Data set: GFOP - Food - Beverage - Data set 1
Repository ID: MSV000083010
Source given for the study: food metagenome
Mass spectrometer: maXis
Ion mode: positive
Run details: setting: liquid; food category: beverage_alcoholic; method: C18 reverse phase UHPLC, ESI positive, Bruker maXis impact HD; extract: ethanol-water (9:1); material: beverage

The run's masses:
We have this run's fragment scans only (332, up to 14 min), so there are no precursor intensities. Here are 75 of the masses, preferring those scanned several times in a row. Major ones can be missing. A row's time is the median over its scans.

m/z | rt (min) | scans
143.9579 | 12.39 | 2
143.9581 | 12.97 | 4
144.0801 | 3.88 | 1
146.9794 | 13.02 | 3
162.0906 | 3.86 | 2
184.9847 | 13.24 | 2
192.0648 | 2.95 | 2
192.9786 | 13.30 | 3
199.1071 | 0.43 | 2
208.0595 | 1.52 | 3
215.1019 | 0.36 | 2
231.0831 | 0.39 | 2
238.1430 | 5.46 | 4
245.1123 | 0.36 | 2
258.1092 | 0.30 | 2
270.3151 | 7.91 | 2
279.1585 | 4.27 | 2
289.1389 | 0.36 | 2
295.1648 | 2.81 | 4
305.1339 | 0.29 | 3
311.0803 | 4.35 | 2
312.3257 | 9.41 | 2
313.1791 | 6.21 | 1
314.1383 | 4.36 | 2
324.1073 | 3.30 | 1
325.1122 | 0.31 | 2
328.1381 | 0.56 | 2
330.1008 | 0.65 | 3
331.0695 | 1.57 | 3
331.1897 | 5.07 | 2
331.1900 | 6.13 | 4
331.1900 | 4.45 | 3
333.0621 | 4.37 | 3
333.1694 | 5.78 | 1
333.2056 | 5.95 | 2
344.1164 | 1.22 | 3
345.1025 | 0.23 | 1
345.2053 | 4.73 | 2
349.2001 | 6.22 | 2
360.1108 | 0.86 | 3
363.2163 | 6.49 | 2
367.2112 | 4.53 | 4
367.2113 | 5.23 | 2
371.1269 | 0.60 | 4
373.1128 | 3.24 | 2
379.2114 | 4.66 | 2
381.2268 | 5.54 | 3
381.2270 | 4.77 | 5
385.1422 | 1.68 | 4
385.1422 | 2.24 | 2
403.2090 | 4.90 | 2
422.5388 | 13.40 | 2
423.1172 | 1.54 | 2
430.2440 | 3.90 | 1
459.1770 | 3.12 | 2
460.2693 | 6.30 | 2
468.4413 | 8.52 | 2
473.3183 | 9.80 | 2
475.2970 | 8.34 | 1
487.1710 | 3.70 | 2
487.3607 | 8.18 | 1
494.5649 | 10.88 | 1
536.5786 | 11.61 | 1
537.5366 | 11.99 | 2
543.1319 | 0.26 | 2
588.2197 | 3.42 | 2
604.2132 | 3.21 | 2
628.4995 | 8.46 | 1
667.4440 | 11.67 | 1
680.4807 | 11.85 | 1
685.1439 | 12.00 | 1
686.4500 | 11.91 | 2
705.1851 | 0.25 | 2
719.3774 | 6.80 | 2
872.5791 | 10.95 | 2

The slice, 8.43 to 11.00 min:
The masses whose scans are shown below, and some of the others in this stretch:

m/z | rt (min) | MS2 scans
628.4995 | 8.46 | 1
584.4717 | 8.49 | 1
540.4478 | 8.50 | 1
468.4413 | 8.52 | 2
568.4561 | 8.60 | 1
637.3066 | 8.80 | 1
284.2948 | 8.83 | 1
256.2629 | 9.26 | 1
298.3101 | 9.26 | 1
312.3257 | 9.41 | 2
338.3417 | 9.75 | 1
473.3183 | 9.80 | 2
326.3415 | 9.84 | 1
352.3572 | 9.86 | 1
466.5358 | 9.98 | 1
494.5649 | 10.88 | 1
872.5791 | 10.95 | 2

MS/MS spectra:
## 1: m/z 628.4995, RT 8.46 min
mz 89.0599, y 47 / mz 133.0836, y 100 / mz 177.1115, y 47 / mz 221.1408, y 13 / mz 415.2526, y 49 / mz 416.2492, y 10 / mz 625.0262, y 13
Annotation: C32H70NO10+; most likely C32H66O10 as [M+NH4]+. No structure assigned. (p = 0.76). Class: Organooxygen compounds.
Peak assignments: 89.0599 = C4H9O2+; 177.1115 = C8H17O4+; 221.1408 = C13H19NO2+•; 415.2526 = C18H39O10+; 416.2492 = C17H38NO10+
Ranked candidates for C32H66O10 [M+NH4]+: CCCCCCCCCCCCCCOCCOCCOCCOCCOCCOCCOCCOCCOCCO, p=0.29; CCCCCCCCCCCCC(C)OCCOCCOCCOCCOCCOCCOCCOCCOCCO (in silico), p=0.04; not listed, p=0.67

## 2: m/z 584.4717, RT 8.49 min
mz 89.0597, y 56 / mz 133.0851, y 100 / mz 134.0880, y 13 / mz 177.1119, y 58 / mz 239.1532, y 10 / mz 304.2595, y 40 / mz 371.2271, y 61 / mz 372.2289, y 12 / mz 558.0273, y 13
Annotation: [M+NH4]+ of C30H62O9; a weak lead is CCCCCCCCCCCCCCOCCOCCOCCOCCOCCOCCOCCOCCO or something close to it. (p = 0.57). Class: Organooxygen compounds.
Peak assignments: 89.0597 = C4H9O2+; 133.0851 = C6H13O3+; 177.1119 = C8H17O4+; 371.2271 = C16H35O9+

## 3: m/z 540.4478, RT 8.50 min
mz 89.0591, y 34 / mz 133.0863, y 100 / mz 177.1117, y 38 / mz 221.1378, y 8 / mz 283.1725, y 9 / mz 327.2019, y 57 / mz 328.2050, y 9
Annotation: Composition C28H62NO8+; not identified further. A better scan would help confirm this.

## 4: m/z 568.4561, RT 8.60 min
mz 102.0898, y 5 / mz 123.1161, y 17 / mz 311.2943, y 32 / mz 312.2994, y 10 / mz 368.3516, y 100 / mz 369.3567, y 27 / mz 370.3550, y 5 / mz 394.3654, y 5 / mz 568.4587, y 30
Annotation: C33H62NO6+; most likely C33H61NO6 as [M+H]+. No structure assigned. (p = 0.85).
Peak assignments: 102.0898 = C5H12NO+; 123.1161 = C9H15+; 311.2943 = C20H39O2+; 368.3516 = C23H46NO2+; 394.3654 = C25H48NO2+ (C8H14O4 lost); 568.4587 = C33H62NO6+ (precursor)
Ranked candidates for C33H61NO6 [M+H]+: CCCCCCCCCCCCCCCCCC(=O)OCCN1C(C)(C)CC(OC(=O)CCC(=O)O)CC1(C)C (in silico), p=0.21; not listed, p=0.79

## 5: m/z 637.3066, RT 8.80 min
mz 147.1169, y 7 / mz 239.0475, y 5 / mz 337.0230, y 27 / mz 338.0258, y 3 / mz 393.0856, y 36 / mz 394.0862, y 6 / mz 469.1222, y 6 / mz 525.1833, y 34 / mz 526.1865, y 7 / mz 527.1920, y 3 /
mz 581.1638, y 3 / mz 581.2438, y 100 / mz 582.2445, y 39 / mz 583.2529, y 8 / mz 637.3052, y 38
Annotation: Tentative composition C33H51O8P2+.

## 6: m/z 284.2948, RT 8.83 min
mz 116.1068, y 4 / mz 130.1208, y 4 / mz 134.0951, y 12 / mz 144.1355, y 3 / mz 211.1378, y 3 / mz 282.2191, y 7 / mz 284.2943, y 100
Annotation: Tentative composition C18H38NO+.

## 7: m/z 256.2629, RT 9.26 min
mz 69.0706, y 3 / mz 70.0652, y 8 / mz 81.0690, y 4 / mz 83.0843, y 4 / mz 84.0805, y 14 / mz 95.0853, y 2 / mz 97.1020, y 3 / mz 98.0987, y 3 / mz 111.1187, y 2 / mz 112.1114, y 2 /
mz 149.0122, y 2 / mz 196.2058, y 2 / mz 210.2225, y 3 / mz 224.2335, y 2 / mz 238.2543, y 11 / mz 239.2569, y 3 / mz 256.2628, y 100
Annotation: C16H34NO+; most likely C16H33NO as [M+H]+. No structure assigned. A better scan would help confirm this. (p = 0.78).
Peak assignments: 70.0652 = C4H8N+ (C12H26O lost); 81.0690 = C6H9+; 83.0843 = C6H11+ (C10H23NO lost); 84.0805 = C5H10N+ (C11H24O lost); 95.0853 = C7H11+; 112.1114 = C7H14N+ (C9H20O lost); 196.2058 = C13H26N+ (C3H8O lost); 256.2628 = C16H34NO+ (precursor)

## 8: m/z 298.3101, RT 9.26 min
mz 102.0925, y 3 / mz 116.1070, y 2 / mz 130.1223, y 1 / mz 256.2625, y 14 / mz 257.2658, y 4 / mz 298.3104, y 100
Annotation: [M+H]+ of C19H39NO; a weak lead is N-ethylheptadecanamide, CCCCCCCCCCCCCCCCC(=O)NCC or something close to it. (p = 0.51). Class: Fatty Acyls.
Peak assignments: 116.1070 = C6H14NO+ (C13H26 lost); 130.1223 = C7H16NO+ (C12H24 lost); 256.2625 = C16H34NO+ (C3H6 lost); 298.3104 = C19H40NO+ (precursor)

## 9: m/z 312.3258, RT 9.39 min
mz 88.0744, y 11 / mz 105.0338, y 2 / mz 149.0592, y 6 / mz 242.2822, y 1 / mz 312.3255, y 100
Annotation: C20H42NO+; most likely C20H41NO as [M+H]+. No structure assigned. (p = 0.92).
Peak assignments: 88.0744 = C4H10NO+; 242.2822 = C16H36N+ (C4H6O lost); 312.3255 = C20H42NO+ (precursor)
Ranked candidates for C20H41NO [M+H]+: N-hexadecylbutanamide, CCCCCCCCCCCCCCCCNC(=O)CCC, p=0.06; 4-hexadecylmorpholine, CCCCCCCCCCCCCCCCN1CCOCC1, p=0.04; N-hexadecyl-2-methylpropanamide, CCCCCCCCCCCCCCCCNC(=O)C(C)C, p=0.04; not listed, p=0.86

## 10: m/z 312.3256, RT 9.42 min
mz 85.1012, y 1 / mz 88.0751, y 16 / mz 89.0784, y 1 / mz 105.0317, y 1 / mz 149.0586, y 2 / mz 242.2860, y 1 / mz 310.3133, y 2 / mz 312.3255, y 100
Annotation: Composition C20H42NO+; not identified further. A better scan would help confirm this. (p = 0.96).
Peak assignments: 85.1012 = C6H13+; 88.0751 = C4H10NO+; 312.3255 = C20H42NO+ (precursor)

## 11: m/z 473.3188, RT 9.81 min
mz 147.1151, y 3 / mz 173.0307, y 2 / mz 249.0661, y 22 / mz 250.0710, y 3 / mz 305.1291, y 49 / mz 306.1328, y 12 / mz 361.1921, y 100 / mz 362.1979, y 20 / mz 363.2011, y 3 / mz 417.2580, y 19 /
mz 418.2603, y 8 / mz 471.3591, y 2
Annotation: C29H46O3P+; most likely C29H45O3P as [M+H]+. No structure assigned. (p = 0.94). Class: Benzene and substituted derivatives.
Peak assignments: 249.0661 = C13H14O3P+; 305.1291 = C17H22O3P+ (C12H24 lost); 361.1921 = C21H30O3P+ (C8H16 lost)
Ranked candidates for C29H45O3P [M+H]+: CC(C)(C)c1ccc(OP(C)(=O)Oc2ccc(C(C)(C)C)cc2C(C)(C)C)c(C(C)(C)C)c1, p=0.25; bis(2,4-ditert-butylphenyl) methyl phosphite, COP(Oc1ccc(C(C)(C)C)cc1C(C)(C)C)Oc1ccc(C(C)(C)C)cc1C(C)(C)C, p=0.14; Cc1cc(C(C)(C)C)c(OP(O)Oc2ccc(C(C)(C)C)cc2C(C)(C)C)c(C(C)(C)C)c1, p=0.11; not listed, p=0.50

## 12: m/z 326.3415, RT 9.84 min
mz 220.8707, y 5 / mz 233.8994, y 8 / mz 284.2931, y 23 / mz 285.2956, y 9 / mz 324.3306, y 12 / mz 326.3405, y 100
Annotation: Composition C21H44NO+; not identified further. A better scan would help confirm this.

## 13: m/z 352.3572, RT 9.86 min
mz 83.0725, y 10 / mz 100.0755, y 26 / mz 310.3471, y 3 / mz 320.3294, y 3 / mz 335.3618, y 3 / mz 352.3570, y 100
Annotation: Tentative composition C23H46NO+. (p = 0.51).
Peak assignments: 100.0755 = C5H10NO+; 310.3471 = C21H44N+ (C2H2O lost); 320.3294 = C22H42N+ (CH4O lost); 352.3570 = C23H46NO+ (precursor)

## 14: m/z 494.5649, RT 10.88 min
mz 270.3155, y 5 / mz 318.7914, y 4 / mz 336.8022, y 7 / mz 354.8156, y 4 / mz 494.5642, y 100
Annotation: Tentative composition C34H72N+.

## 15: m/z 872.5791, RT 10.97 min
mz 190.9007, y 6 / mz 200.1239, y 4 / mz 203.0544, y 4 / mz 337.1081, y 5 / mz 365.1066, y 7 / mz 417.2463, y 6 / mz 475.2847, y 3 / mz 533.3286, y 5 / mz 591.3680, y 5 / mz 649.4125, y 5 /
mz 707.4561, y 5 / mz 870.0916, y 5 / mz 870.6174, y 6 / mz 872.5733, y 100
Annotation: Tentative composition C50H83NO9P+. A better scan would help confirm this.

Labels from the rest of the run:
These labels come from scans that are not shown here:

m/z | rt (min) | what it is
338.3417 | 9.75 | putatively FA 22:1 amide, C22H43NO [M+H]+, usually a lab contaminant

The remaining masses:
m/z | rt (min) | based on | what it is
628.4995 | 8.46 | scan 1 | probably C32H66O10 [M+NH4]+
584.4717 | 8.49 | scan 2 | tentatively CCCCCCCCCCCCCCOCCOCCOCCOCCOCCOCCOCCOCCO or an isomer, C30H62O9 [M+NH4]+, usually a lab contaminant
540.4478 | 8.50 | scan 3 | probably C28H62NO8+
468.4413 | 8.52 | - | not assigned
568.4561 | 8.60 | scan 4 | probably C33H61NO6 [M+H]+
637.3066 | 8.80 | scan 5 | tentatively C33H51O8P2+
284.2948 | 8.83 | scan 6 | tentatively C18H38NO+
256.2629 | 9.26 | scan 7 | probably C16H33NO [M+H]+
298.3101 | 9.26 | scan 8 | tentatively N-ethylheptadecanamide or an isomer, C19H39NO [M+H]+, usually a lab contaminant
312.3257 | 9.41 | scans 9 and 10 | probably C20H41NO [M+H]+
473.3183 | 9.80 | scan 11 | probably C29H45O3P [M+H]+
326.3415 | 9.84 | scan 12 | probably C21H44NO+
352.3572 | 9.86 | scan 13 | tentatively C23H46NO+
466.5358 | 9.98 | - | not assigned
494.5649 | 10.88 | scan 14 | tentatively C34H72N+
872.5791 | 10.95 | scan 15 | tentatively C50H83NO9P+